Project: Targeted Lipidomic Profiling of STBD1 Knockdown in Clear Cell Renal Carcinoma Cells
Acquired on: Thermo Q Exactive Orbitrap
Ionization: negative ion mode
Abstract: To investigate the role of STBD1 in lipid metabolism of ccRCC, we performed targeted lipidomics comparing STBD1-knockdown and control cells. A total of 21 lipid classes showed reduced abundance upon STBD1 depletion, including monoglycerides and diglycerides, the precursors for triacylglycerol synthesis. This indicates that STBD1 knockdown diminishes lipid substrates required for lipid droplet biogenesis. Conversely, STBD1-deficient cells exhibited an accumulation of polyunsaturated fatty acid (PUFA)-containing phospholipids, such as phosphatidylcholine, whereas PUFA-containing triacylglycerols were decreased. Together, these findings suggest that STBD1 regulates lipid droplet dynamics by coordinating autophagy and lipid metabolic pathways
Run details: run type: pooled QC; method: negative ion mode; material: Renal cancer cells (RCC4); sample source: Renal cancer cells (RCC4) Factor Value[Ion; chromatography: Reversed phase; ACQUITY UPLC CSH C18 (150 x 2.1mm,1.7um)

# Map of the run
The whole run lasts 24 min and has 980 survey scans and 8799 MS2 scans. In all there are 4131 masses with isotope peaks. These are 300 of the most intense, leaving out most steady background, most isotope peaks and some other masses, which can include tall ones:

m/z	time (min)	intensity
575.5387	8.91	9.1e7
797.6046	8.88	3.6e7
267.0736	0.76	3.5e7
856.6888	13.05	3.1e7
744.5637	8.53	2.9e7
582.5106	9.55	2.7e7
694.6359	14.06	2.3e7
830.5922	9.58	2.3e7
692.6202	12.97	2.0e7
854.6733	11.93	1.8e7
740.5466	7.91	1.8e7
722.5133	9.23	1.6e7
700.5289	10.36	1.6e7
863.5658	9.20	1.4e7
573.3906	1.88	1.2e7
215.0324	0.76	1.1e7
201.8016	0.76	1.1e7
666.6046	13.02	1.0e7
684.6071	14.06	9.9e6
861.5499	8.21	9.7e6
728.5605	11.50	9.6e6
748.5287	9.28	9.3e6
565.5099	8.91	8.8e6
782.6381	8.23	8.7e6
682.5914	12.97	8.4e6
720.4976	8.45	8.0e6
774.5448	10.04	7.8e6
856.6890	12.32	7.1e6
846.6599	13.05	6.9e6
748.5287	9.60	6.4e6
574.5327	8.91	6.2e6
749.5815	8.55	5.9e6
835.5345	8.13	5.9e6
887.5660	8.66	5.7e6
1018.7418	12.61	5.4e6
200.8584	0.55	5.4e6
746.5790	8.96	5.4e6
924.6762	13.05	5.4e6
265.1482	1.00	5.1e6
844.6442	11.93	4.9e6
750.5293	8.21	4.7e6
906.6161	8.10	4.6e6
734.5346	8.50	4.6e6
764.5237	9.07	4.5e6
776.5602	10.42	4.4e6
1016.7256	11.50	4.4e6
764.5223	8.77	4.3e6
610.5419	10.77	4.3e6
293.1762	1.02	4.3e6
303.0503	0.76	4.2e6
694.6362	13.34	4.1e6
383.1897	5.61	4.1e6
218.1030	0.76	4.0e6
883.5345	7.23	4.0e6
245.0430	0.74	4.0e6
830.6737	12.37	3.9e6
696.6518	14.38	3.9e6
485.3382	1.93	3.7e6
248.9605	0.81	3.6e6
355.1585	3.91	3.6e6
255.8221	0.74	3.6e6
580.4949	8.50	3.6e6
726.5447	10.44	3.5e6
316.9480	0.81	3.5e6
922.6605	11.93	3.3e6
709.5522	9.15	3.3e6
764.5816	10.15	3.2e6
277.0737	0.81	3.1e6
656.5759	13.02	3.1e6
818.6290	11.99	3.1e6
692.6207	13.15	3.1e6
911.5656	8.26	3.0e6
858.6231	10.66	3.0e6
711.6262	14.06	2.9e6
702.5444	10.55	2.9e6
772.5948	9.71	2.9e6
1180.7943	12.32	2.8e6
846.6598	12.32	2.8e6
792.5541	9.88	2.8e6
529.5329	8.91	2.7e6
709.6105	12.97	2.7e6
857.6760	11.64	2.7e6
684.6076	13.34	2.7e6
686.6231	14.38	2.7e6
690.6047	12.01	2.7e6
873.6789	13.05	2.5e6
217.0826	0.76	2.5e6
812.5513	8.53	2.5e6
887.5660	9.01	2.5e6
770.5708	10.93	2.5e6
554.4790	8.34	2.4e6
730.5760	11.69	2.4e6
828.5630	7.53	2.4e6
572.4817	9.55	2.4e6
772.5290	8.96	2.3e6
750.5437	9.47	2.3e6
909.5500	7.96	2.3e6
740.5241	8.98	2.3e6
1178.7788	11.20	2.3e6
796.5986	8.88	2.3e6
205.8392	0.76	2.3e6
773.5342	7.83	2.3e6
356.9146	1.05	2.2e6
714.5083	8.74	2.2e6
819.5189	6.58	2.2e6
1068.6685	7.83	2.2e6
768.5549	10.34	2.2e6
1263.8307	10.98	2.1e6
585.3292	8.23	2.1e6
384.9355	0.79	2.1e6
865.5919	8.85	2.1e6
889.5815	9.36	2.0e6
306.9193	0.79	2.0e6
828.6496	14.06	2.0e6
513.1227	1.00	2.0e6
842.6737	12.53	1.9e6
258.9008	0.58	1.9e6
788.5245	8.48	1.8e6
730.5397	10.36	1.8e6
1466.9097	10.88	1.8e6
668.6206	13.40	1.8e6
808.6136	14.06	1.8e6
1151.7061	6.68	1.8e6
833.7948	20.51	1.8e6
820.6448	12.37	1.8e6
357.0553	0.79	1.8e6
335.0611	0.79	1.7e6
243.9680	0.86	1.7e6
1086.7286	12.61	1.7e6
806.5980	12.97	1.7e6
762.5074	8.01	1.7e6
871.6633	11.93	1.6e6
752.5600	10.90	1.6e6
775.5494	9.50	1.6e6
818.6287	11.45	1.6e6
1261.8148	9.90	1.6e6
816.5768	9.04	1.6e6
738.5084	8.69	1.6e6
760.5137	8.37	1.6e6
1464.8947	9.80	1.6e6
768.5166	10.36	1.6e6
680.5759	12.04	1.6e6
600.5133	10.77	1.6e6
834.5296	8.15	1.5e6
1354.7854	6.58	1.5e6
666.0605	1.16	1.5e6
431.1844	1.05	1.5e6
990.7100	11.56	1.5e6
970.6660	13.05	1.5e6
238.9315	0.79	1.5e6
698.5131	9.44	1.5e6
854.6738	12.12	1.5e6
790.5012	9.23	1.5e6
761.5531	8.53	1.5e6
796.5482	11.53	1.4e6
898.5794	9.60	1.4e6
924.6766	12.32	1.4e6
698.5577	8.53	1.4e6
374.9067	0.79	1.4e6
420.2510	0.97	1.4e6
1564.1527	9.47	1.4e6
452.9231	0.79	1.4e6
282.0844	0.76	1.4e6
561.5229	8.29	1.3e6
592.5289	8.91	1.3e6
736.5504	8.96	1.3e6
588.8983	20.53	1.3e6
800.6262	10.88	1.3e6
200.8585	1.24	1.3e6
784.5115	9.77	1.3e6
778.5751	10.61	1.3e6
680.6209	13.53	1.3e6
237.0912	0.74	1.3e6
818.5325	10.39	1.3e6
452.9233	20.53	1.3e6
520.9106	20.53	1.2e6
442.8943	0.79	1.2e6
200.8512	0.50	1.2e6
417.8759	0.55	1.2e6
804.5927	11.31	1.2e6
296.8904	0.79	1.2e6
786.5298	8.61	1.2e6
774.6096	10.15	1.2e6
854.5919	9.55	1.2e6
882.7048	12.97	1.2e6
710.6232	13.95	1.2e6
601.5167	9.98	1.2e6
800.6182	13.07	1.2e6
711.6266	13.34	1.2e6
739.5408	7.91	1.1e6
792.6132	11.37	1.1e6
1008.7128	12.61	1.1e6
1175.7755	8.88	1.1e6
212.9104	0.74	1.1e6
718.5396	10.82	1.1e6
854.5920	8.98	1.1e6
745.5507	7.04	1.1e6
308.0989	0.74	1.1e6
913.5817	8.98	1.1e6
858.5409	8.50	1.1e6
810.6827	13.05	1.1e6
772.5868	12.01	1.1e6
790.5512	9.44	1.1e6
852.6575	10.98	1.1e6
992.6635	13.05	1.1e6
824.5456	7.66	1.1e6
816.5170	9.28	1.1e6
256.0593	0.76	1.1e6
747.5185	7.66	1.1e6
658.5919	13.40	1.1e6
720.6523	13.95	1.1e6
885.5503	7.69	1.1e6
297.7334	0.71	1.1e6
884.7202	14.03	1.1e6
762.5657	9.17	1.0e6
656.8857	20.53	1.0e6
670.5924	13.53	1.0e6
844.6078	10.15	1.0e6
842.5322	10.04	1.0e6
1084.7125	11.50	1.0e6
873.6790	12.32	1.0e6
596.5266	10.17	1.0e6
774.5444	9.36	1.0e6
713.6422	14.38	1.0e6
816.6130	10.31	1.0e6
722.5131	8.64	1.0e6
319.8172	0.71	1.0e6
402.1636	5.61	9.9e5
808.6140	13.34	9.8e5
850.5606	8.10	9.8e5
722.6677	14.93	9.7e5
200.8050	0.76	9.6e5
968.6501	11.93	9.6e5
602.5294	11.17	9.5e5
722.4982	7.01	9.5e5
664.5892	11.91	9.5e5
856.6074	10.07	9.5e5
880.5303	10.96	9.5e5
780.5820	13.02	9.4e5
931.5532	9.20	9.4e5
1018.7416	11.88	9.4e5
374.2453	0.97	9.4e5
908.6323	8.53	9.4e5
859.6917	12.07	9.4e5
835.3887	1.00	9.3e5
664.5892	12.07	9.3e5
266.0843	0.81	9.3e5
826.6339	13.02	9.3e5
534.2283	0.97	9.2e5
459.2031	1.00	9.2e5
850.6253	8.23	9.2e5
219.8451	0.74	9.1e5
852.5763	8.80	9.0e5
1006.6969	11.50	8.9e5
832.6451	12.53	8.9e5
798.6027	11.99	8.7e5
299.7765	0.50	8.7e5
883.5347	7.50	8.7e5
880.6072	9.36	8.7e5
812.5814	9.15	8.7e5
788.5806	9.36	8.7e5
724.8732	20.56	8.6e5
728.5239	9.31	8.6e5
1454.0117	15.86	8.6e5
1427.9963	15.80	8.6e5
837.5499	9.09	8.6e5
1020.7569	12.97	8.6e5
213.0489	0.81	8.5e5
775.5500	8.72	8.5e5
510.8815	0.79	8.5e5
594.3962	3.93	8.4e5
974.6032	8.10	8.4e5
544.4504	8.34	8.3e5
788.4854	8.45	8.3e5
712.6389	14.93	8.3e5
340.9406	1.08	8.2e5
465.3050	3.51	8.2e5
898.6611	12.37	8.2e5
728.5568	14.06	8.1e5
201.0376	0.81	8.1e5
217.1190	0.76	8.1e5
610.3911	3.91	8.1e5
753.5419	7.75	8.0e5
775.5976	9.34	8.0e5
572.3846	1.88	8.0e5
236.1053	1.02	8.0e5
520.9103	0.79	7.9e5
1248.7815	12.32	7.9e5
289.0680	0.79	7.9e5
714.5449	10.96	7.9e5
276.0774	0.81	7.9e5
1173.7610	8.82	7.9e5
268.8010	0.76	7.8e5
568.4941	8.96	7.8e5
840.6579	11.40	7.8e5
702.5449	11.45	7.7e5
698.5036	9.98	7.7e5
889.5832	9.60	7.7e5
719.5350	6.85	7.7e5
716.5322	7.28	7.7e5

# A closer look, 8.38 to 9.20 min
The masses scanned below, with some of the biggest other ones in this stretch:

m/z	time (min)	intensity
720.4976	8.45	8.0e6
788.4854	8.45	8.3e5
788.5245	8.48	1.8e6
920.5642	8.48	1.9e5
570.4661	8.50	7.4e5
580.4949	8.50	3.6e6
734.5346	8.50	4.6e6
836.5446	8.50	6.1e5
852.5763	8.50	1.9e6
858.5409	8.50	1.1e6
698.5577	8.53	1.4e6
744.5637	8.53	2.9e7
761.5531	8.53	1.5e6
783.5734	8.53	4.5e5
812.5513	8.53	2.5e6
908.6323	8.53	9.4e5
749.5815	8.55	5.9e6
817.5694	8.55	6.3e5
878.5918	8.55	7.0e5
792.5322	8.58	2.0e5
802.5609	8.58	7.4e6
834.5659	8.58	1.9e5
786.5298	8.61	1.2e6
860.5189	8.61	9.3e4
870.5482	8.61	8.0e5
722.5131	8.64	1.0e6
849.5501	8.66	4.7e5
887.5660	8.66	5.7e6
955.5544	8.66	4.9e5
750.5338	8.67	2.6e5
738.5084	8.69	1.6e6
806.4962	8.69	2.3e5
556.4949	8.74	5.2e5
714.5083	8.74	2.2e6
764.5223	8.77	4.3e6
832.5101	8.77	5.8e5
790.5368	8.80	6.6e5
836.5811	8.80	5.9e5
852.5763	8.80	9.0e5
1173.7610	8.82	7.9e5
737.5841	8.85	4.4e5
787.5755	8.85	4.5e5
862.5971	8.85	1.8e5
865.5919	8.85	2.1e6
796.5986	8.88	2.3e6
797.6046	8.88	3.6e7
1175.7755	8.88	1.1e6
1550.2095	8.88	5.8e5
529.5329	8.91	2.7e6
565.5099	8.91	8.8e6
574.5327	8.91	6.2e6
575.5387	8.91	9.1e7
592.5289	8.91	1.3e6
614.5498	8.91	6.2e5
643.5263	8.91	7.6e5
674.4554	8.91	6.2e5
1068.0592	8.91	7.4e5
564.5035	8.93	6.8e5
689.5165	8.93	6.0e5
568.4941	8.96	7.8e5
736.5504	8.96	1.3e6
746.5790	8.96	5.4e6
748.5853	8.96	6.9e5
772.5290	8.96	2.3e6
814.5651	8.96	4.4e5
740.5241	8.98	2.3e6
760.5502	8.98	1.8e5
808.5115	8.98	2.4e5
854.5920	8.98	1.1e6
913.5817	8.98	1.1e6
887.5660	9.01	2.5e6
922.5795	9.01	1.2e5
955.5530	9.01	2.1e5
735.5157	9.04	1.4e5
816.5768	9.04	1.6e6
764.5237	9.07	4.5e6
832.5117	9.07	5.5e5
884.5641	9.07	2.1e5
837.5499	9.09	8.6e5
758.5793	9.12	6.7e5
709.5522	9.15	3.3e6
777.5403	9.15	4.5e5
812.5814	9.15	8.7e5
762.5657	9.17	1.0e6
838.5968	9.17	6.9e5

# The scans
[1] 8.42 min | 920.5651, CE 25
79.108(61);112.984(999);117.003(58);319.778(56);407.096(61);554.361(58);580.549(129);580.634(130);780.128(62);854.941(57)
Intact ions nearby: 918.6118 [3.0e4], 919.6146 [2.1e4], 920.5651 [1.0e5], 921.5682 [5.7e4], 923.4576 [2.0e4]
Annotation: Ion formula probably C48H84NNaO12P-. This ion alone may not settle the call.

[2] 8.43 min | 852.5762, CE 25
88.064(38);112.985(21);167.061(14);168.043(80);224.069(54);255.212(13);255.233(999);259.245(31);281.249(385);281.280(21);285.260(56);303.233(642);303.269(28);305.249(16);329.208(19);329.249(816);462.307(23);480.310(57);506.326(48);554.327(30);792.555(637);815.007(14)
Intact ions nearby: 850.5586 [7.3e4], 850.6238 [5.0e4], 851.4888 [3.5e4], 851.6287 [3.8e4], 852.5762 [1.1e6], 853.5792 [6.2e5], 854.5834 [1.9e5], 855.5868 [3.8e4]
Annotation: Level 3: PC 38:5 | C46H82NO8P | [M+HCOO]-.
Fragment ions: 792.555 = C45H79NO8P- loss of C2H4O2; 506.326 = C25H49NO7P-; 480.310 = C23H47NO7P-; 329.249 = C22H33O2-; 303.233 = C20H31O2-; 281.249 = C18H33O2-; 255.233 = C16H31O2-; 224.069 = C7H15NO5P-; 168.043 = C4H11NO4P-

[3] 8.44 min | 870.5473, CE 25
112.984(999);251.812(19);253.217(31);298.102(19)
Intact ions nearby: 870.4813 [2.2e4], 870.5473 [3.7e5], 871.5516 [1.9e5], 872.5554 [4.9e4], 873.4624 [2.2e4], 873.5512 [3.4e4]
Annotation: The ion is C44H82NNaO12P-. This ion alone may not settle the call.

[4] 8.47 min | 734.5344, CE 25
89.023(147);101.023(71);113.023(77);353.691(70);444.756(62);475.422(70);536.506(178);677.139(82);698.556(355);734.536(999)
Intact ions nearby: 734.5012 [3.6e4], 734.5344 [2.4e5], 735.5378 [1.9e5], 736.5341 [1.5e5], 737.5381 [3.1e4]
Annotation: Probably HexCer 34:1;O2, C40H77NO8, as [M+Cl]-.
Fragment ions: 734.536 = C40H77ClNO8- precursor; 698.556 = C40H76NO8- loss of HCl; 536.506 = C34H66NO3-; 113.023 = C5H5O3-

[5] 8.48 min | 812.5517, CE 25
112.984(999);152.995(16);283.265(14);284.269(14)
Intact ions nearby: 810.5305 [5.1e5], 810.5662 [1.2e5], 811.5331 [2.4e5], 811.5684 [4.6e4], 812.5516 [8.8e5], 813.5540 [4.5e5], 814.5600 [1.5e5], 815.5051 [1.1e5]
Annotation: Elutes with scan 4, and the two masses fit one molecule, C40H77NO8, as [M+Cl]- there and [M+CF3COO]- here. Going by this scan only: The ion is C42H79NNaO12-. This ion alone may not settle the call.

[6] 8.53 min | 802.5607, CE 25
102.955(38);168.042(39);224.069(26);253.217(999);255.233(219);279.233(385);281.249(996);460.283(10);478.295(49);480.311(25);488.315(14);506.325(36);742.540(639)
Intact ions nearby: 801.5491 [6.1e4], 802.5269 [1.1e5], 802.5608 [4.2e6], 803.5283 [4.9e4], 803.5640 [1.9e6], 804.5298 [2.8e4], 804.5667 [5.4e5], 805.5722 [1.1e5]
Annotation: Lipid: PC 16:1_18:1 (C42H80NO8P, [M+HCOO]-). Double-bond positions are not determined.
Fragment ions: 742.540 = C41H77NO8P- loss of C2H4O2; 478.295 = C23H45NO7P-; 281.249 = C18H33O2-; 279.233 = C18H31O2-; 255.233 = C16H31O2-; 253.217 = C16H29O2-

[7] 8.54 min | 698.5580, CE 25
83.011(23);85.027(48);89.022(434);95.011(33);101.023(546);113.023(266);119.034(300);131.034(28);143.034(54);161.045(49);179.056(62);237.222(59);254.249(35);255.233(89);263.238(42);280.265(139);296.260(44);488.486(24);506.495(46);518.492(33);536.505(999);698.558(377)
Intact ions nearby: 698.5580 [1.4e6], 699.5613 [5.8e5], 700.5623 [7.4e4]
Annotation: Appears at about the same time as scan 4, and the two masses fit one molecule, C40H77NO8, as [M+Cl]- there and [M-H]- here. The ion is then C40H76NO8-.

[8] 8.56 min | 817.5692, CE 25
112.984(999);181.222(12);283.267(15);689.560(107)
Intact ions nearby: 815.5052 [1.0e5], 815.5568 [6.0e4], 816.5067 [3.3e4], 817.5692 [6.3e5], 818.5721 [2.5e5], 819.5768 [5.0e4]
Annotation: The ion is C41H83N2NaO10P-. This ion alone may not settle the call.

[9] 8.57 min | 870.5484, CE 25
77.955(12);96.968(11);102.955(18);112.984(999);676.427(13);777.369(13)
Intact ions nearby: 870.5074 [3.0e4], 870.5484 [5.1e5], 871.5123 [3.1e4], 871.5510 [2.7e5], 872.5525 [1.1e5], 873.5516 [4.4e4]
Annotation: Appears at about the same time as scan 6, and the two masses fit one molecule, C42H80NO8P, as [M+HCOO]- there and [M+HCOO+HCOONa]- here. The ion is then C44H82NNaO12P-.

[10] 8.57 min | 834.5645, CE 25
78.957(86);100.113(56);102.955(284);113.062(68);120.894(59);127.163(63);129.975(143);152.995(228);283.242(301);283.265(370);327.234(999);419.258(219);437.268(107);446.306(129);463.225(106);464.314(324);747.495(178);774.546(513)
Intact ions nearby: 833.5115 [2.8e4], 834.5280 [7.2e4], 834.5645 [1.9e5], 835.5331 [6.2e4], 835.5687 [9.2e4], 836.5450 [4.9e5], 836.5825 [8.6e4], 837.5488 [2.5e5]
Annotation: Probably PC O-38:7, C46H80NO7P, as [M+HCOO]-.
Fragment ions: 774.546 = C45H77NO7P- loss of C2H4O2; 747.495 = C43H72O8P- loss of C4H9NO; 464.314 = C23H47NO6P-; 463.225 = C25H36O6P-; 446.306 = C30H40NO2-; 419.258 = C21H40O6P-; 327.234 = C22H31O2-; 283.265 = C18H35O2-; 283.242 = C21H31-; 152.995 = C3H6O5P-; 100.113 = C6H14N-

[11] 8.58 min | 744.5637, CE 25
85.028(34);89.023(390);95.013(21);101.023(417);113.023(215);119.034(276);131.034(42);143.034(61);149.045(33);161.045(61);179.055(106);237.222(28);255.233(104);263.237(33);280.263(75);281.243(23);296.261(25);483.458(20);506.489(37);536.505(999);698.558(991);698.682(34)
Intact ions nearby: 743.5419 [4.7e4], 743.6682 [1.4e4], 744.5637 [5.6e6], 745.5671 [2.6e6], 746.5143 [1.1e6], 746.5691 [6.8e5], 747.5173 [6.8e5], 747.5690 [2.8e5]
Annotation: Comes out with scan 4, and the two masses fit one molecule, C40H77NO8, as [M+Cl]- there and [M+HCOO]- here. That would make the ion C41H78NO10-.
Fragment ions: 698.558 = C40H76NO8- loss of CH2O2; 536.505 = C34H66NO3-; 255.233 = C16H31O2-; 179.055 = C6H11O6-; 161.045 = C6H9O5-; 143.034 = C6H7O4-; 131.034 = C5H7O4-

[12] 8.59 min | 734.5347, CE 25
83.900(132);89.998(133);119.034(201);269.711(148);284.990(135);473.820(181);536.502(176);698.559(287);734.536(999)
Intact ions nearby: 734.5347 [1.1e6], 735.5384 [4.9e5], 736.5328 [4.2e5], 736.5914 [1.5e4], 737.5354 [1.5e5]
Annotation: Ion formula probably C40H77ClNO8-. A better scan would help confirm this.

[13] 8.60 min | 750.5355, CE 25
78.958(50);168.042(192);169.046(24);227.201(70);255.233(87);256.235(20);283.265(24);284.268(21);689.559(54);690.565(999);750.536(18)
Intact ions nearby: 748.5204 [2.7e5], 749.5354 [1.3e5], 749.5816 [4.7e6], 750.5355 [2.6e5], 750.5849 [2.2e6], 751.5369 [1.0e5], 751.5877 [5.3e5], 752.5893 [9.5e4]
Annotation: Ion formula probably C43H75NO7P-. The selected precursor is its M+2 isotope peak. The spectrum may be mixed.

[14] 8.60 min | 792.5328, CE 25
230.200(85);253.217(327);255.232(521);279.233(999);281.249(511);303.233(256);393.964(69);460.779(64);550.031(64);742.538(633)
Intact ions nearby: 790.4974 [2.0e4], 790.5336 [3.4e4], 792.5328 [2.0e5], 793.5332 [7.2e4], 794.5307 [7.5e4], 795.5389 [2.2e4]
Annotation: Comes out with scan 6, and together they fit one molecule, C42H80NO8P, as [M+HCOO]- there and [M+Cl]- here. A weak lead: PC 34:2, C42H80NO8P, [M+Cl]-.
Fragment ions: 303.233 = C20H31O2-; 281.249 = C18H33O2-; 279.233 = C18H31O2-; 255.232 = C16H31O2-; 253.217 = C16H29O2-

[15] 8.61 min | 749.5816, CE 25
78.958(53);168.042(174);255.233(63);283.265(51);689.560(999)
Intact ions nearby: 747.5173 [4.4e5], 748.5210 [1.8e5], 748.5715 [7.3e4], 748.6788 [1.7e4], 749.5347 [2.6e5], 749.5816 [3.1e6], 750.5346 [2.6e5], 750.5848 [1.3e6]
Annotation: [M+HCOO]- of SM 34:0;O2, C39H81N2O6P (rule-based lipid annotation).
Fragment ions: 689.560 = C38H78N2O6P- loss of C2H4O2; 283.265 = C18H35O2-; 255.233 = C16H31O2-; 168.042 = C4H11NO4P-

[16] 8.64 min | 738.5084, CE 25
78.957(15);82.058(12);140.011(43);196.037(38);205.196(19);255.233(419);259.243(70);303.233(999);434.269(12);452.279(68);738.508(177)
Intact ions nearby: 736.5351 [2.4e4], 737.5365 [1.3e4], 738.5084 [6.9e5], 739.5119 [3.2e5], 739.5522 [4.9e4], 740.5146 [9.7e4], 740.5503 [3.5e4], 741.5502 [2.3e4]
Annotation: Level 3: PE 16:0_20:4 | C41H74NO8P | [M-H]-. Chain lengths come from the fragments; sn-positions and double-bond positions are open.
Fragment ions: 738.508 = C41H73NO8P- precursor; 452.279 = C21H43NO7P-; 303.233 = C20H31O2-; 259.243 = C19H31-; 255.233 = C16H31O2-; 140.011 = C2H7NO4P-

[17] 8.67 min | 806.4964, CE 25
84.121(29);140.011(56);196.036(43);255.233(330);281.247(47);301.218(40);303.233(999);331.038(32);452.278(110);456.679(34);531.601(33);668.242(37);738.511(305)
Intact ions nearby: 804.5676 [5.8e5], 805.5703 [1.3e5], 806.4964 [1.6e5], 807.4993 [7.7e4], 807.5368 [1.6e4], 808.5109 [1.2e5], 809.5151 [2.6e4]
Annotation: Elutes with scan 16, and the two masses fit one molecule, C41H74NO8P, as [M-H]- there and [M-H+HCOONa]- here. Probably PE 36:4, C41H74NO8P, as [M-H+HCOONa]-. This ion alone may not settle the call.
Fragment ions: 303.233 = C20H31O2-; 301.218 = C20H29O2-; 281.247 = C16H34NaO2-; 255.233 = C16H31O2-; 196.036 = C3H12NNaO5P-

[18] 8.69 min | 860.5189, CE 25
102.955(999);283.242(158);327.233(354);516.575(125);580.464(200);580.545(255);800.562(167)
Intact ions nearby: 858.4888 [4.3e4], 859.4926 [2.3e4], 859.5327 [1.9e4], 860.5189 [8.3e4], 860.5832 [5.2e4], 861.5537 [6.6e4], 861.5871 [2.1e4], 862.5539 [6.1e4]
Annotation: Ion formula probably C43H81ClNNaO10P-. This ion alone may not settle the call.

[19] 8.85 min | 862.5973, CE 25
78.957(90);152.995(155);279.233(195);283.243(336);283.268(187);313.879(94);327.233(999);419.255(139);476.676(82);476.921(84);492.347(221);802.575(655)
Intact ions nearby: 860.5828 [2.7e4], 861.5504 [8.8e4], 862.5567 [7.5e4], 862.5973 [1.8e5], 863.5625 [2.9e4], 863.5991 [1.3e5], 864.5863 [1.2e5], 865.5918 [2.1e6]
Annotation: A weak lead: PC O-40:7, C48H84NO7P, [M+HCOO]-.
Fragment ions: 802.575 = C47H81NO7P- loss of C2H4O2; 492.347 = C32H46NO3-; 327.233 = C22H31O2-; 283.243 = C21H31-; 279.233 = C18H31O2-; 152.995 = C3H6O5P-

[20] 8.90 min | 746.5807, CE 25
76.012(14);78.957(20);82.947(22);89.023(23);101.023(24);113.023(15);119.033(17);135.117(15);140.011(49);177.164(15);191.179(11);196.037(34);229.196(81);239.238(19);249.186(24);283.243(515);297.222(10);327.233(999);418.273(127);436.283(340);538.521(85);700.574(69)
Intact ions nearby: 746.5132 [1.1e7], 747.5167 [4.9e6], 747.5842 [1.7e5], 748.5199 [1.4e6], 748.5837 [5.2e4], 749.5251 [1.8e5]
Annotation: Ion formula probably C41H80NO10-. The spectrum may be mixed.
Fragment ions: 700.574 = C40H78NO8- loss of CH2O2; 538.521 = C34H68NO3-; 327.233 = C22H31O2-; 283.243 = C21H31-; 229.196 = C17H25-

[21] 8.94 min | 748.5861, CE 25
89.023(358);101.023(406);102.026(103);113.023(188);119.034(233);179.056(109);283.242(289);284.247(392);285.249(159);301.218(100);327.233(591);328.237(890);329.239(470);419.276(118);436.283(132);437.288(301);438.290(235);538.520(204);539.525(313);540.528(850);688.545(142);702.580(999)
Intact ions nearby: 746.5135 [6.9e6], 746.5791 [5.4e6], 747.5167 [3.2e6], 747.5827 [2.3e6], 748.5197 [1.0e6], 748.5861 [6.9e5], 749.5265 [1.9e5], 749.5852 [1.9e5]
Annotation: Ion formula probably C41H80NO10-. The selected precursor is its M+2 isotope peak. The spectrum may be mixed.

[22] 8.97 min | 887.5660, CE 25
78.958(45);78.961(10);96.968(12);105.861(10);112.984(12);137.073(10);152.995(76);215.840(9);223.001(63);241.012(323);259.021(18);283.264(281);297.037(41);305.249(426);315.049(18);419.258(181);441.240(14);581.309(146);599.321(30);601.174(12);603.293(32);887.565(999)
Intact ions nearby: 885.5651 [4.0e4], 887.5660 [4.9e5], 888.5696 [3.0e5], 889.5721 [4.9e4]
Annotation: PI 18:0_20:3, C47H85O13P, [M-H]-; phosphatidylinositol by its class-specific fragments.
Fragment ions: 887.565 = C47H84O13P- precursor; 603.293 = C29H48O11P-; 599.321 = C27H52O12P-; 581.309 = C27H50O11P-; 315.049 = C9H16O10P-; 305.249 = C20H33O2-; 297.037 = C9H14O9P-; 283.264 = C18H35O2-; 241.012 = C6H10O8P-; 223.001 = C6H8O7P-; 152.995 = C3H6O5P-

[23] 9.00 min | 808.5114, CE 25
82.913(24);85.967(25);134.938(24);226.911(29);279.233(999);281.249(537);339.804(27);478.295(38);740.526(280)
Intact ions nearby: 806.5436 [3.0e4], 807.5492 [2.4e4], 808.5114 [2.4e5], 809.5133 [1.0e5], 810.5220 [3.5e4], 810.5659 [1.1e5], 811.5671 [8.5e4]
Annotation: Probably PE 36:3, C41H76NO8P, as [M-H+HCOONa]-. This ion alone may not settle the call.
Fragment ions: 281.249 = C18H33O2-; 279.233 = C18H31O2-

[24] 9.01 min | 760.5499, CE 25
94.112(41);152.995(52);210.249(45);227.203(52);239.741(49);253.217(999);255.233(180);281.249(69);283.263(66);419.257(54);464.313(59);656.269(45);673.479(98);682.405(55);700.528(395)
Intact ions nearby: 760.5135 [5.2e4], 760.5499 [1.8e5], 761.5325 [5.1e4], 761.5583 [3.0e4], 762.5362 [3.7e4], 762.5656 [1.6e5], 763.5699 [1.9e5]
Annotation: C41H79NO9P-; most likely C40H78NO7P as [M+HCOO]-. No structure assigned. Likely class: Glycerophospholipids.
Fragment ions: 700.528 = C39H75NO7P- loss of C2H4O2; 464.313 = C23H47NO6P-; 419.257 = C21H40O6P-; 283.263 = C18H35O2-; 281.249 = C18H33O2-; 255.233 = C16H31O2-; 253.217 = C16H29O2-; 152.995 = C3H6O5P-

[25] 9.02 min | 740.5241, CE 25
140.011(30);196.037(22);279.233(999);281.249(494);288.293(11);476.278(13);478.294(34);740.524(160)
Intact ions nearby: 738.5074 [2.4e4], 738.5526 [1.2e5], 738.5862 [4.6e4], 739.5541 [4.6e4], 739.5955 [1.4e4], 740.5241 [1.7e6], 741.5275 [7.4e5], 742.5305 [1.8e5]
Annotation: Appears at about the same time as scan 23, and the two masses fit one molecule, C41H76NO8P, as [M-H+HCOONa]- there and [M-H]- here. phosphatidylethanolamine; PE 18:1_18:2; C41H76NO8P; [M-H]-. Double-bond positions are not determined.
Fragment ions: 740.524 = C41H75NO8P- precursor; 281.249 = C18H33O2-; 279.233 = C18H31O2-

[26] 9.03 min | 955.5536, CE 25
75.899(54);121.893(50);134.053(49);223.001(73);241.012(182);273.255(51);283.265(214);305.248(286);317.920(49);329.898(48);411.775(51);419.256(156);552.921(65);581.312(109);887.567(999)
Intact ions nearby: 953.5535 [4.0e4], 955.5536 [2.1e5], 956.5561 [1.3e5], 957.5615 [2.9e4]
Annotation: Comes out with scan 22, and together they fit one molecule, C47H85O13P, as [M-H]- there and [M-H+HCOONa]- here. Probably PI 38:3, C47H85O13P, as [M-H+HCOONa]-. This ion alone may not settle the call.
Fragment ions: 887.567 = C47H84O13P- loss of CHNaO2; 305.248 = C20H33O2-; 283.265 = C18H35O2-

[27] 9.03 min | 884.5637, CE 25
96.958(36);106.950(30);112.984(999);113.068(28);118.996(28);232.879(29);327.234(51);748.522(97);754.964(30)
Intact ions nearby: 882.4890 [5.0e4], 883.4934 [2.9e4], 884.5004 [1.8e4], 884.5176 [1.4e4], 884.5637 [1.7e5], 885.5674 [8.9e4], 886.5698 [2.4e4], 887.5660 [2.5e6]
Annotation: The ion is C45H84NNaO12P-. This ion alone may not settle the call.

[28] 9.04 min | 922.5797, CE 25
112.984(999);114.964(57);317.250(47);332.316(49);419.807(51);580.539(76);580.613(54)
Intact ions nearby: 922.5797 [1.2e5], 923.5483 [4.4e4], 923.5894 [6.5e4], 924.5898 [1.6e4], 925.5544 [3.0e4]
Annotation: Ion formula probably C48H86NNaO12P-. This ion alone may not settle the call.

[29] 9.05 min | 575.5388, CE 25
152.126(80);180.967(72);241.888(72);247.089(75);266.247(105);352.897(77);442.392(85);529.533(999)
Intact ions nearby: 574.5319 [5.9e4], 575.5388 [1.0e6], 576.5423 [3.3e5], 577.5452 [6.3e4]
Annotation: Likely inorganic or metal-containing ion.

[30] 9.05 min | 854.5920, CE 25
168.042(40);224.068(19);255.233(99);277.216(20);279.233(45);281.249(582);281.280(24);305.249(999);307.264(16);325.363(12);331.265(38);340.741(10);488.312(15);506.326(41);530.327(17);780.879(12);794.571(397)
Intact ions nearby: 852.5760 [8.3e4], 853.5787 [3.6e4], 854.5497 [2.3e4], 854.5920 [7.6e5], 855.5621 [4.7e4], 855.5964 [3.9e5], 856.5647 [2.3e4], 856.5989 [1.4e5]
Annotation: Fragments are those of a phosphatidylcholine. Mass fits PC 18:1_20:3, C46H84NO8P, as [M+HCOO]-.
Fragment ions: 794.571 = C45H81NO8P- loss of C2H4O2; 506.326 = C25H49NO7P-; 305.249 = C20H33O2-; 281.249 = C18H33O2-; 279.233 = C18H31O2-; 255.233 = C16H31O2-; 168.042 = C4H11NO4P-

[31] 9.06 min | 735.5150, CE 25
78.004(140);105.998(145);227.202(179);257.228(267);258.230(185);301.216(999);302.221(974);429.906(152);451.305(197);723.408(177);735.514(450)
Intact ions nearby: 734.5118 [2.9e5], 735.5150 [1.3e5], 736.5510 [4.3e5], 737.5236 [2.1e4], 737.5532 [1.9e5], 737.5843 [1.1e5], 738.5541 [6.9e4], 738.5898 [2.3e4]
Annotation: Ion formula probably C42H73NO7P-. The selected precursor is its M+1 isotope peak.

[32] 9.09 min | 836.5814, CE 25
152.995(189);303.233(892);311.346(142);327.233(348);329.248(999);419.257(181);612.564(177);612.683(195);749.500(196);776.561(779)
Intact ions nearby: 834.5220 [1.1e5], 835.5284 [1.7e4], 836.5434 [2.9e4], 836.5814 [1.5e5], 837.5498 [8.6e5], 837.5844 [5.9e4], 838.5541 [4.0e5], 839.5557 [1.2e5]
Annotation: A weak lead: PC O-38:6, C46H82NO7P, [M+HCOO]-.
Fragment ions: 776.561 = C45H79NO7P- loss of C2H4O2; 749.500 = C42H72NO8P-•; 419.257 = C21H40O6P-; 329.248 = C22H33O2-; 327.233 = C22H31O2-; 303.233 = C20H31O2-

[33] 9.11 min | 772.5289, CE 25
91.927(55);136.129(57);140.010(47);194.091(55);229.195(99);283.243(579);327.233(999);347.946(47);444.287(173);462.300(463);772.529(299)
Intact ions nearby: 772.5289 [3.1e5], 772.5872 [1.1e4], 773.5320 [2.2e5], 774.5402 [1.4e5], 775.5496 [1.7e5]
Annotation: A weak lead: PE O-40:8, C45H76NO7P, [M-H]-.
Fragment ions: 772.529 = C45H75NO7P- precursor; 462.300 = C30H40NO3-; 327.233 = C22H31O2-; 283.243 = C21H31-; 229.195 = C17H25-

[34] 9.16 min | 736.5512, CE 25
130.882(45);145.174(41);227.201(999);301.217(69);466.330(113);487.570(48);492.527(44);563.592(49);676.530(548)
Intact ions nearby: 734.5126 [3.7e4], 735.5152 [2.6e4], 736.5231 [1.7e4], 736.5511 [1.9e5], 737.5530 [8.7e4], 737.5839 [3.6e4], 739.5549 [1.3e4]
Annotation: This mass peaks at the same time as that of scan 20, and the two masses fit one molecule, C40H79NO8, as [M+HCOO]- there and [M+Cl]- here. Without that clue: A weak lead: PC O-30:0, C38H78NO7P, [M+HCOO]-.
Fragment ions: 676.530 = C37H75NO7P- loss of C2H4O2; 466.330 = C23H49NO6P-; 301.217 = C20H29O2-; 227.201 = C14H27O2-

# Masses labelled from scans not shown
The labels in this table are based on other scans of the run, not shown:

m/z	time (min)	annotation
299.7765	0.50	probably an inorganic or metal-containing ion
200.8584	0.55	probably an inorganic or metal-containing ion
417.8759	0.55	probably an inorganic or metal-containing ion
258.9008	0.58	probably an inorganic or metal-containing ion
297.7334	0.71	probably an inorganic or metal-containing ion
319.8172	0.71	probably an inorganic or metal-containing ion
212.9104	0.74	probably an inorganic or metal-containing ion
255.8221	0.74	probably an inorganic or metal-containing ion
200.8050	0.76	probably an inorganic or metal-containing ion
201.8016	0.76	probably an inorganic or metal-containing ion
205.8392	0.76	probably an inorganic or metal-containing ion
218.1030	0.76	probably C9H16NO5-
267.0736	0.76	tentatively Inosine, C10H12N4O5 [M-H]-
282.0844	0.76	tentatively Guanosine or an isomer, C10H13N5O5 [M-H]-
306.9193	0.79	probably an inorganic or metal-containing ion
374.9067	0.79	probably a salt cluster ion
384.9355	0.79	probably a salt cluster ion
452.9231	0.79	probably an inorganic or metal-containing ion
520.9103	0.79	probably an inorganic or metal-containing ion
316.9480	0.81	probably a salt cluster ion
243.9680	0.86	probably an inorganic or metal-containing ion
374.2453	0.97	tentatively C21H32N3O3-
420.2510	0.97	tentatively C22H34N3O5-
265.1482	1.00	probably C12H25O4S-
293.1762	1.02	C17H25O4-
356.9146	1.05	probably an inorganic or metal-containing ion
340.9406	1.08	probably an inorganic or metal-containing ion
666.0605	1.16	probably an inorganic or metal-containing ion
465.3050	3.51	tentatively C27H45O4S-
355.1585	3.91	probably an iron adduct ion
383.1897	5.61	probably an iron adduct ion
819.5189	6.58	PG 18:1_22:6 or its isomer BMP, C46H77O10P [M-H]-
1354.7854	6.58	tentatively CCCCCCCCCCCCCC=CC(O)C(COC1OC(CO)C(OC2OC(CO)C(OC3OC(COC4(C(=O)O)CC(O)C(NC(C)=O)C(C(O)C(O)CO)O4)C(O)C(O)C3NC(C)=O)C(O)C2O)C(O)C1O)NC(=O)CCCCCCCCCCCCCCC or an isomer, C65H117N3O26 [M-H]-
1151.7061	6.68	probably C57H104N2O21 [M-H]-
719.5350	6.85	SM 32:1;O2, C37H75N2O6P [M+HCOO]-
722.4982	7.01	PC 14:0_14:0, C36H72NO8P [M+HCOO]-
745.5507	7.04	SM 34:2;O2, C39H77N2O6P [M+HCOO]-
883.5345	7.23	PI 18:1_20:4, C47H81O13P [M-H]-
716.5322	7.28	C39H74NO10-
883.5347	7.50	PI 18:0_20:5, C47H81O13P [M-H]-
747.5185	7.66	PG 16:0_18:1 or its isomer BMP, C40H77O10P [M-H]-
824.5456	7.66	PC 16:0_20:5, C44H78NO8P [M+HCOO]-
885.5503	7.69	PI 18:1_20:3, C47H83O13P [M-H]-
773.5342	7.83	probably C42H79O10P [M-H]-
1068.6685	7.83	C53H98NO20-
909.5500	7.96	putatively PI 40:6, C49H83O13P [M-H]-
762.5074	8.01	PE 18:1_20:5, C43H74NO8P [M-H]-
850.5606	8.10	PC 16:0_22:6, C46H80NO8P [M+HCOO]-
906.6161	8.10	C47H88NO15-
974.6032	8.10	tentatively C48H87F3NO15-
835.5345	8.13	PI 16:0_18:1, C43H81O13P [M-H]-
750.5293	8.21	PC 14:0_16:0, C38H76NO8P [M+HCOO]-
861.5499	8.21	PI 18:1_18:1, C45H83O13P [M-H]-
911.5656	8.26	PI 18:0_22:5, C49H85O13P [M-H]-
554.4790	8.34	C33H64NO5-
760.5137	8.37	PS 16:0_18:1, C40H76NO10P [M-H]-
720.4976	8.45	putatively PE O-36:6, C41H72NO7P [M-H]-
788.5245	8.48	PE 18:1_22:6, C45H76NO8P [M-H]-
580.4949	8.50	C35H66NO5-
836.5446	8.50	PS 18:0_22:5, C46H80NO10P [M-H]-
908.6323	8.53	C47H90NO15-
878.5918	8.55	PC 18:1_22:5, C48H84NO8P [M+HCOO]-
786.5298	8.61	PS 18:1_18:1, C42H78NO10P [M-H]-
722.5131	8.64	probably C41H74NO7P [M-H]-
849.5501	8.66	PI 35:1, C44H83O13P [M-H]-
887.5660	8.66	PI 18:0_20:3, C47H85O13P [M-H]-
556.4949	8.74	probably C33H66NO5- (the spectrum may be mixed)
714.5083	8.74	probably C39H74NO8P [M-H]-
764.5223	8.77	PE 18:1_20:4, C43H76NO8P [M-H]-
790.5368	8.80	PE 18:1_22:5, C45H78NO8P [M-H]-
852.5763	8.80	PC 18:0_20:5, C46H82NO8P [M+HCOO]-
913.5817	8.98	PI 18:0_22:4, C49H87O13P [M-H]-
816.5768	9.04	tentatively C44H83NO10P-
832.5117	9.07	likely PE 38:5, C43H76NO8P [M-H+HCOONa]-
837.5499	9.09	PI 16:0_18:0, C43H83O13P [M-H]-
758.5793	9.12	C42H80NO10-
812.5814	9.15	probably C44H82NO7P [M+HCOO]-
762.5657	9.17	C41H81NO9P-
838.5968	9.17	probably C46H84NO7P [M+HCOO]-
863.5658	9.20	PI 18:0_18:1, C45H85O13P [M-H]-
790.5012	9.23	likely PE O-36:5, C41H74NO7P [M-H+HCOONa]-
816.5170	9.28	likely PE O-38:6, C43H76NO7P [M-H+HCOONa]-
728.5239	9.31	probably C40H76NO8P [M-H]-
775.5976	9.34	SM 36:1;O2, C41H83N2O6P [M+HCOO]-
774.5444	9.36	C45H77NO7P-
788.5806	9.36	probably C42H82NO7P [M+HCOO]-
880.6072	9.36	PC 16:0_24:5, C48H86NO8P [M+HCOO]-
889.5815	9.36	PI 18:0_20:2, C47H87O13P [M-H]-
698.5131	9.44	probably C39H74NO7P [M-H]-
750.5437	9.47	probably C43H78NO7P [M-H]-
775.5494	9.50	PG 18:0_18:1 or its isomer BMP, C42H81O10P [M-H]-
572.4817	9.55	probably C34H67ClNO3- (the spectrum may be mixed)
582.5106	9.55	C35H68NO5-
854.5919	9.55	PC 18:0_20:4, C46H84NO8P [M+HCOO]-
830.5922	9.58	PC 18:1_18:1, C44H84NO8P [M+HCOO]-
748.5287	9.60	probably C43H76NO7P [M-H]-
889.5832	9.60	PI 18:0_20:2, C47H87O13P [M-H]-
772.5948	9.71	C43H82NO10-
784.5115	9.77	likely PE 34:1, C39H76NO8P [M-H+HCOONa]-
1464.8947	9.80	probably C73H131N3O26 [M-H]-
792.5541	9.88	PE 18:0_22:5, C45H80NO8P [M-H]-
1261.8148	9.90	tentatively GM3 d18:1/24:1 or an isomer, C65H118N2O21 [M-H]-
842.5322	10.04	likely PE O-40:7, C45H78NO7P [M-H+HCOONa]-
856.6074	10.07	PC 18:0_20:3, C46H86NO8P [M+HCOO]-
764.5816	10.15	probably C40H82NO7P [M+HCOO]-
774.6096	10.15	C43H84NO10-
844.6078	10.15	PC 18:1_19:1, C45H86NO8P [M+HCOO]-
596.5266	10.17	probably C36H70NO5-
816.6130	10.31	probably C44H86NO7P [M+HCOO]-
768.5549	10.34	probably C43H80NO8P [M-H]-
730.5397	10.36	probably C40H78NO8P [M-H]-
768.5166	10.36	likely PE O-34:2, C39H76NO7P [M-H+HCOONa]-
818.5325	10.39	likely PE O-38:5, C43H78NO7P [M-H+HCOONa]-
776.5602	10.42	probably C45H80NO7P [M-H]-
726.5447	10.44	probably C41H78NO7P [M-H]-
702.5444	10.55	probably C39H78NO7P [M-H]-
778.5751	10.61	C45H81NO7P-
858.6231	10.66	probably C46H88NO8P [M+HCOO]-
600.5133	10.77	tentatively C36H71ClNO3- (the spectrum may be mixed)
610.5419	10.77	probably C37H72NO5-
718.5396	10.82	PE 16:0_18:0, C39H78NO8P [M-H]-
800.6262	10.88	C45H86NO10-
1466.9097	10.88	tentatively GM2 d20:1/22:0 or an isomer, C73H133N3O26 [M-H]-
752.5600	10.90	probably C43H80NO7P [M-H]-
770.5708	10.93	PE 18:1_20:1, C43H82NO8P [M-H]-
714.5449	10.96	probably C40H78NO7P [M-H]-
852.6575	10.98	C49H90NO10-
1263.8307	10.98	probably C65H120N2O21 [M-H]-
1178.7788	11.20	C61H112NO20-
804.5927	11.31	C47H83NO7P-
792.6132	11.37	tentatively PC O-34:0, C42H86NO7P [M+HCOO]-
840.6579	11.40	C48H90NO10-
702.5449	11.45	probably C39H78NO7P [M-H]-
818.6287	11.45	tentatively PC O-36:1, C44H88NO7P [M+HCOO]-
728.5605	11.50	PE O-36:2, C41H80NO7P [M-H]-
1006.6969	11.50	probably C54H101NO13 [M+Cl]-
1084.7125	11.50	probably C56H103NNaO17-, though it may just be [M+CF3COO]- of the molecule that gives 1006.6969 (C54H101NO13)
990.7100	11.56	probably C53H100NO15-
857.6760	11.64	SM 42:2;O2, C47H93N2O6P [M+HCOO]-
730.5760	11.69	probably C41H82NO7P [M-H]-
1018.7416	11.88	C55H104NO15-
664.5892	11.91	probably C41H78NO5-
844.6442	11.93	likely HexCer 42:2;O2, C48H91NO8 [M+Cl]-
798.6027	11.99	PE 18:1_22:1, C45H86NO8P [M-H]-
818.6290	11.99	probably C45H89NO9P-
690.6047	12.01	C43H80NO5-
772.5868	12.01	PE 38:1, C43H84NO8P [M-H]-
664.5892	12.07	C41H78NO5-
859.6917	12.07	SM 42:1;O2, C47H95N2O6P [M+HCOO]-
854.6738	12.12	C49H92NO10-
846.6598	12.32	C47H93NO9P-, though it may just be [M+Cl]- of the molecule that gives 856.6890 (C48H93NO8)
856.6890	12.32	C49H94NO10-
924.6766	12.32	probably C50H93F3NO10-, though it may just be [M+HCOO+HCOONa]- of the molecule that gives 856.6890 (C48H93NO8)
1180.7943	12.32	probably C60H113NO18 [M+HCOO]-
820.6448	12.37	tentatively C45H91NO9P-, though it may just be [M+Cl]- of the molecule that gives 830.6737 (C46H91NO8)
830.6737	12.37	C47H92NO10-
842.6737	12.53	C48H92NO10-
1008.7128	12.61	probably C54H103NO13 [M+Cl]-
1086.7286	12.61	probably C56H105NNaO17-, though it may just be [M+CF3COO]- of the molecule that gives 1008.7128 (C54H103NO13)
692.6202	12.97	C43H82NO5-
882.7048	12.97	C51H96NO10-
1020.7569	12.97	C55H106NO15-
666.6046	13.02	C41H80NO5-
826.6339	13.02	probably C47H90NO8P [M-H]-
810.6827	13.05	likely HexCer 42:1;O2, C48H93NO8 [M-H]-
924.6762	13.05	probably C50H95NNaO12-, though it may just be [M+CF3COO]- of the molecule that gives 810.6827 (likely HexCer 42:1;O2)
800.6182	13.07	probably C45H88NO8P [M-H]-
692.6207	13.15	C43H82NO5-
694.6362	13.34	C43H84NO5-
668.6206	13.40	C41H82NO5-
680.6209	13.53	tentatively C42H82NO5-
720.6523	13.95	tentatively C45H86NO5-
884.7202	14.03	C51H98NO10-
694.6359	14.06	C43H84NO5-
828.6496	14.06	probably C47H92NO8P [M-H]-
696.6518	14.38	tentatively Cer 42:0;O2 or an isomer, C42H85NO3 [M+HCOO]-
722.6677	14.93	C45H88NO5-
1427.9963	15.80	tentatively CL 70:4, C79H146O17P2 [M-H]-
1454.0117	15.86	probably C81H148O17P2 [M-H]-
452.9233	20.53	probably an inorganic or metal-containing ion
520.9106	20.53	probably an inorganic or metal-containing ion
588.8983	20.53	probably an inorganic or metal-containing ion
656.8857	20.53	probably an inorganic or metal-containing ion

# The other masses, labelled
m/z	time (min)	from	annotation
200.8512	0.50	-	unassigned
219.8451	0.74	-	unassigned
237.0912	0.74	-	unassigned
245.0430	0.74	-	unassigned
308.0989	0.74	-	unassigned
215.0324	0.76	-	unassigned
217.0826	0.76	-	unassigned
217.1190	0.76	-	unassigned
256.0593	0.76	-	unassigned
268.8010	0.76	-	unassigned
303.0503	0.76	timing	probably [M+Cl]- of the molecule that gives 267.0736 (tentatively Inosine)
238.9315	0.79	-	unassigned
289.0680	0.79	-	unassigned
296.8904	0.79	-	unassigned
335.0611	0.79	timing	probably [M-H+HCOONa]- of the molecule that gives 267.0736 (tentatively Inosine)
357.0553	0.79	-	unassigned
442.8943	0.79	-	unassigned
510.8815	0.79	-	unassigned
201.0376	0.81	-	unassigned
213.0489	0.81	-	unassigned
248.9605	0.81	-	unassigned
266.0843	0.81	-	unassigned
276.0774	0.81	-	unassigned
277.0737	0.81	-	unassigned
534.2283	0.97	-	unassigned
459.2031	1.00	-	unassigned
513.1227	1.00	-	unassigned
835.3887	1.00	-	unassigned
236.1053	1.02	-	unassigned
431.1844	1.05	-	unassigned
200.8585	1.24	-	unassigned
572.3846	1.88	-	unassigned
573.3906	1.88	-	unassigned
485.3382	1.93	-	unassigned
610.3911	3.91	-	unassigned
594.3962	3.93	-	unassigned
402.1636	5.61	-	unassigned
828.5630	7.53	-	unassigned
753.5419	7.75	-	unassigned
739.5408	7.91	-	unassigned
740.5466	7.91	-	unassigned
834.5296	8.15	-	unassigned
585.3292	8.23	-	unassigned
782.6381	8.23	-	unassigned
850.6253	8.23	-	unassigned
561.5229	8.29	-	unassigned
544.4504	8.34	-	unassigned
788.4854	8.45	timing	probably [M-H+HCOONa]- of the molecule that gives 720.4976 (putatively PE O-36:6)
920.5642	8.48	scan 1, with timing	probably [M+HCOO+HCOONa]- of the molecule that gives 852.5763 (PC 38:5)
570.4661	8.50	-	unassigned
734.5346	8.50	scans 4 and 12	likely HexCer 34:1;O2, C40H77NO8 [M+Cl]-
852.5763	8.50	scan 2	PC 38:5, C46H82NO8P [M+HCOO]-
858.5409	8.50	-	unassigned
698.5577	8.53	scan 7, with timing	probably [M-H]- of the molecule that gives 734.5346 (likely HexCer 34:1;O2)
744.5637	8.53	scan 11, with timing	probably [M+HCOO]- of the molecule that gives 734.5346 (likely HexCer 34:1;O2)
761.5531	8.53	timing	probably [M+NO3]- of the molecule that gives 734.5346 (likely HexCer 34:1;O2)
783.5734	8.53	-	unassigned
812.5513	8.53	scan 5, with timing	probably C42H79NNaO12-, though it may just be [M+CF3COO]- of the molecule that gives 734.5346 (likely HexCer 34:1;O2)
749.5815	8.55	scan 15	SM 34:0;O2, C39H81N2O6P [M+HCOO]-
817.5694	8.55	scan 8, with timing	probably [M+HCOO+HCOONa]- of the molecule that gives 749.5815 (SM 34:0;O2)
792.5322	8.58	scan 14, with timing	probably [M+Cl]- of the molecule that gives 802.5609 (PC 16:1_18:1)
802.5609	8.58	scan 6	PC 16:1_18:1, C42H80NO8P [M+HCOO]-
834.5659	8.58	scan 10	likely PC O-38:7, C46H80NO7P [M+HCOO]-
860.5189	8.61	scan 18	tentatively C43H81ClNNaO10P-
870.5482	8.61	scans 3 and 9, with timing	probably [M+HCOO+HCOONa]- of the molecule that gives 802.5609 (PC 16:1_18:1)
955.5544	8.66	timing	probably [M-H+HCOONa]- of the molecule that gives 887.5660 (PI 18:0_20:3)
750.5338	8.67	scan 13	perhaps an isotope peak of C43H75NO7P-
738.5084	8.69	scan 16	PE 16:0_20:4, C41H74NO8P [M-H]-
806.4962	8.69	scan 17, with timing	probably [M-H+HCOONa]- of the molecule that gives 738.5084 (PE 16:0_20:4)
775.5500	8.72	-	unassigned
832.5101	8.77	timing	probably [M-H+HCOONa]- of the molecule that gives 764.5223 (PE 18:1_20:4)
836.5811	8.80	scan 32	tentatively PC O-38:6, C46H82NO7P [M+HCOO]-
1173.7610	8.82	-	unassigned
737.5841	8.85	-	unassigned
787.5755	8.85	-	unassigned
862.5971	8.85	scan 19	tentatively PC O-40:7, C48H84NO7P [M+HCOO]-
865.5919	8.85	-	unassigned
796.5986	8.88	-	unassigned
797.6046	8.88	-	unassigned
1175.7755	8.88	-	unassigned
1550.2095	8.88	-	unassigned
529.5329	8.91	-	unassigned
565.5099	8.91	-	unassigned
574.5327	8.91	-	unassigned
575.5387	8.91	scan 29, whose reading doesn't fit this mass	unassigned
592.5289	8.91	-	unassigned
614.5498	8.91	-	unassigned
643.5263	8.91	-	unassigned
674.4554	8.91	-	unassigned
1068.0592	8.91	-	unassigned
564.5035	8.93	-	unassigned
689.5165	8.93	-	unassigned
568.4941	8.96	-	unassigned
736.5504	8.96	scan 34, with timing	tentatively PC O-30:0, C38H78NO7P [M+HCOO]-, though it may just be [M+Cl]- of the molecule that gives 746.5790 (tentatively C40H79NO8)
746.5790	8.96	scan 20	tentatively C41H80NO10- (the spectrum may be mixed), which with 814.5651 fits [M+HCOO]- of C40H79NO8
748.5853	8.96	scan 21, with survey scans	probably an isotope peak of 746.5790
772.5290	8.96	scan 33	tentatively PE O-40:8, C45H76NO7P [M-H]-
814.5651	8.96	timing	probably [M+HCOO+HCOONa]- of the molecule that gives 746.5790 (tentatively C40H79NO8)
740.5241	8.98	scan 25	PE 18:1_18:2, C41H76NO8P [M-H]-
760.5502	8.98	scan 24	probably C40H78NO7P [M+HCOO]-
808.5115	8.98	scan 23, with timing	probably [M-H+HCOONa]- of the molecule that gives 740.5241 (PE 18:1_18:2)
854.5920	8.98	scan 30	PC 18:1_20:3, C46H84NO8P [M+HCOO]-
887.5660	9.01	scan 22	PI 18:0_20:3, C47H85O13P [M-H]-
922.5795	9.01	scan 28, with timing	probably [M+HCOO+HCOONa]- of the molecule that gives 854.5920 (PC 18:1_20:3)
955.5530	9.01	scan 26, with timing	probably [M-H+HCOONa]- of the molecule that gives 887.5660 (PI 18:0_20:3)
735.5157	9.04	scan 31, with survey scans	probably an isotope peak of 734.5117
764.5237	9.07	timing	probably [M-H]- of the molecule that gives 832.5117 (likely PE 38:5)
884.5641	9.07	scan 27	probably C45H84NNaO12P-
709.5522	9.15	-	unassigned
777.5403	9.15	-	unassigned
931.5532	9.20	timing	probably [M-H+HCOONa]- of the molecule that gives 863.5658 (PI 18:0_18:1)
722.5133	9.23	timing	probably [M-H]- of the molecule that gives 790.5012 (likely PE O-36:5)
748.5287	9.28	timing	probably [M-H]- of the molecule that gives 816.5170 (likely PE O-38:6)
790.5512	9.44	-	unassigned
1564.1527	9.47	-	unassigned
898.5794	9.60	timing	probably [M+HCOO+HCOONa]- of the molecule that gives 830.5922 (PC 18:1_18:1)
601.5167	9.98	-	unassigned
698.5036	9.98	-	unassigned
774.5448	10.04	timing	probably [M-H]- of the molecule that gives 842.5322 (likely PE O-40:7)
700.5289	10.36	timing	probably [M-H]- of the molecule that gives 768.5166 (likely PE O-34:2)
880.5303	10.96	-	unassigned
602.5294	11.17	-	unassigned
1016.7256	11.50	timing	probably [M+HCOO]- of the molecule that gives 1006.6969 (C54H101NO13)
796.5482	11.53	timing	probably [M-H+HCOONa]- of the molecule that gives 728.5605 (PE O-36:2)
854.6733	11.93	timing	probably [M+HCOO]- of the molecule that gives 844.6442 (likely HexCer 42:2;O2)
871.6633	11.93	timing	probably [M+NO3]- of the molecule that gives 844.6442 (likely HexCer 42:2;O2)
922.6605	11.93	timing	probably [M+CF3COO]- of the molecule that gives 844.6442 (likely HexCer 42:2;O2)
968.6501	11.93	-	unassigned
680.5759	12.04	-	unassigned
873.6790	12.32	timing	probably [M+NO3]- of the molecule that gives 856.6890 (C48H93NO8)
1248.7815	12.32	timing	probably [M+HCOO+HCOONa]- of the molecule that gives 1180.7943 (C60H113NO18)
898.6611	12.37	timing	probably [M+HCOO+HCOONa]- of the molecule that gives 830.6737 (C46H91NO8)
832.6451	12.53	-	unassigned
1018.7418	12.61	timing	probably [M+HCOO]- of the molecule that gives 1008.7128 (C54H103NO13)
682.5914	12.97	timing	probably [M+Cl]- of the molecule that gives 692.6202 (C42H81NO3)
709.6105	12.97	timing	probably [M+NO3]- of the molecule that gives 692.6202 (C42H81NO3)
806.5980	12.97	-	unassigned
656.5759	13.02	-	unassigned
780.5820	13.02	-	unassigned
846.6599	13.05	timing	probably [M+Cl]- of the molecule that gives 810.6827 (likely HexCer 42:1;O2)
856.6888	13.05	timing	probably [M+HCOO]- of the molecule that gives 810.6827 (likely HexCer 42:1;O2)
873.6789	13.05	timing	probably [M+NO3]- of the molecule that gives 810.6827 (likely HexCer 42:1;O2)
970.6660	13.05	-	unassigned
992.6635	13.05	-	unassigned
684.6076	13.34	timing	probably [M+Cl]- of the molecule that gives 694.6362 (C42H83NO3)
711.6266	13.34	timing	probably [M+NO3]- of the molecule that gives 694.6362 (C42H83NO3)
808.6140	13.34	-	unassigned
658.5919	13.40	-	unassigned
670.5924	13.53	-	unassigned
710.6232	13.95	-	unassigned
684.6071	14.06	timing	probably [M+Cl]- of the molecule that gives 694.6359 (C42H83NO3)
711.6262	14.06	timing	probably [M+NO3]- of the molecule that gives 694.6359 (C42H83NO3)
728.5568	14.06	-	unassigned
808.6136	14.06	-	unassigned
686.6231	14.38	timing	probably [M+Cl]- of the molecule that gives 696.6518 (tentatively Cer 42:0;O2 or an isomer)
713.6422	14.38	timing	probably [M+NO3]- of the molecule that gives 696.6518 (tentatively Cer 42:0;O2 or an isomer)
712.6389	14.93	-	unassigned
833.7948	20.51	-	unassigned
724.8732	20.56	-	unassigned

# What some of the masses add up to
- At 0.76 min, 3 masses probably come from one molecule, tentatively Inosine (C10H12N4O5): 267.0736 [M-H]-, 303.0503 [M+Cl]- and 335.0611 [M-H+HCOONa]-.
- At 8.45 min, 2 masses probably come from one molecule, putatively PE O-36:6 (C41H72NO7P): 720.4976 [M-H]- and 788.4854 [M-H+HCOONa]-.
- At 8.50 min, 4 masses probably come from one molecule, likely HexCer 34:1;O2 (C40H77NO8): 734.5346 [M+Cl]-, 698.5577 [M-H]-, 744.5637 [M+HCOO]- and 761.5531 [M+NO3]-.
- At 8.50 min, 2 masses probably come from one molecule, PC 38:5 (C46H82NO8P): 852.5763 [M+HCOO]- and 920.5642 [M+HCOO+HCOONa]-.
- At 8.55 min, 2 masses probably come from one molecule, SM 34:0;O2 (C39H81N2O6P): 749.5815 [M+HCOO]- and 817.5694 [M+HCOO+HCOONa]-.
- At 8.58 min, 3 masses probably come from one molecule, PC 16:1_18:1 (C42H80NO8P): 802.5609 [M+HCOO]-, 792.5322 [M+Cl]- and 870.5482 [M+HCOO+HCOONa]-.
- At 8.66 min, 2 masses probably come from one molecule, PI 18:0_20:3 (C47H85O13P): 887.5660 [M-H]- and 955.5544 [M-H+HCOONa]-.
- At 8.69 min, 2 masses probably come from one molecule, PE 16:0_20:4 (C41H74NO8P): 738.5084 [M-H]- and 806.4962 [M-H+HCOONa]-.
- At 8.77 min, 2 masses probably come from one molecule, PE 18:1_20:4 (C43H76NO8P): 764.5223 [M-H]- and 832.5101 [M-H+HCOONa]-.
- At 8.96 min, 2 masses probably come from one molecule, C40H79NO8: 746.5790 [M+HCOO]- and 814.5651 [M+HCOO+HCOONa]-.
- At 8.98 min, 2 masses probably come from one molecule, PE 18:1_18:2 (C41H76NO8P): 740.5241 [M-H]- and 808.5115 [M-H+HCOONa]-.
- At 8.98 min, 2 masses probably come from one molecule, PC 18:1_20:3 (C46H84NO8P): 854.5920 [M+HCOO]- and 922.5795 [M+HCOO+HCOONa]-.
- At 9.01 min, 2 masses probably come from one molecule, PI 18:0_20:3 (C47H85O13P): 887.5660 [M-H]- and 955.5530 [M-H+HCOONa]-.
- At 9.07 min, 2 masses probably come from one molecule, likely PE 38:5 (C43H76NO8P): 832.5117 [M-H+HCOONa]- and 764.5237 [M-H]-.
- At 9.20 min, 2 masses probably come from one molecule, PI 18:0_18:1 (C45H85O13P): 863.5658 [M-H]- and 931.5532 [M-H+HCOONa]-.
- At 9.23 min, 2 masses probably come from one molecule, likely PE O-36:5 (C41H74NO7P): 790.5012 [M-H+HCOONa]- and 722.5133 [M-H]-.
- At 9.28 min, 2 masses probably come from one molecule, likely PE O-38:6 (C43H76NO7P): 816.5170 [M-H+HCOONa]- and 748.5287 [M-H]-.
- At 9.58 min, 2 masses probably come from one molecule, PC 18:1_18:1 (C44H84NO8P): 830.5922 [M+HCOO]- and 898.5794 [M+HCOO+HCOONa]-.
- At 10.04 min, 2 masses probably come from one molecule, likely PE O-40:7 (C45H78NO7P): 842.5322 [M-H+HCOONa]- and 774.5448 [M-H]-.
- At 10.36 min, 2 masses probably come from one molecule, likely PE O-34:2 (C39H76NO7P): 768.5166 [M-H+HCOONa]- and 700.5289 [M-H]-.
- At 11.50 min, 2 masses probably come from one molecule, PE O-36:2 (C41H80NO7P): 728.5605 [M-H]- and 796.5482 [M-H+HCOONa]-.
- At 11.50 min, 2 masses probably come from one molecule, C54H101NO13: 1006.6969 [M+Cl]- and 1016.7256 [M+HCOO]-.
- At 11.93 min, 4 masses probably come from one molecule, likely HexCer 42:2;O2 (C48H91NO8): 844.6442 [M+Cl]-, 854.6733 [M+HCOO]-, 871.6633 [M+NO3]- and 922.6605 [M+CF3COO]-.
- At 12.32 min, 2 masses probably come from one molecule, C60H113NO18: 1180.7943 [M+HCOO]- and 1248.7815 [M+HCOO+HCOONa]-.
- At 12.32 min, 2 masses probably come from one molecule, C48H93NO8: 856.6890 [M+HCOO]- and 873.6790 [M+NO3]-.
- At 12.37 min, 2 masses probably come from one molecule, C46H91NO8: 830.6737 [M+HCOO]- and 898.6611 [M+HCOO+HCOONa]-.
- At 12.61 min, 2 masses probably come from one molecule, C54H103NO13: 1008.7128 [M+Cl]- and 1018.7418 [M+HCOO]-.
- At 12.97 min, 3 masses probably come from one molecule, C42H81NO3: 692.6202 [M+HCOO]-, 682.5914 [M+Cl]- and 709.6105 [M+NO3]-.
- At 13.05 min, 4 masses probably come from one molecule, likely HexCer 42:1;O2 (C48H93NO8): 810.6827 [M-H]-, 856.6888 [M+HCOO]-, 846.6599 [M+Cl]- and 873.6789 [M+NO3]-.
- At 13.34 min, 3 masses probably come from one molecule, C42H83NO3: 694.6362 [M+HCOO]-, 684.6076 [M+Cl]- and 711.6266 [M+NO3]-.
- At 14.06 min, 3 masses probably come from one molecule, C42H83NO3: 694.6359 [M+HCOO]-, 684.6071 [M+Cl]- and 711.6262 [M+NO3]-.
- At 14.38 min, 3 masses probably come from one molecule, tentatively Cer 42:0;O2 or an isomer (C42H85NO3): 696.6518 [M+HCOO]-, 686.6231 [M+Cl]- and 713.6422 [M+NO3]-.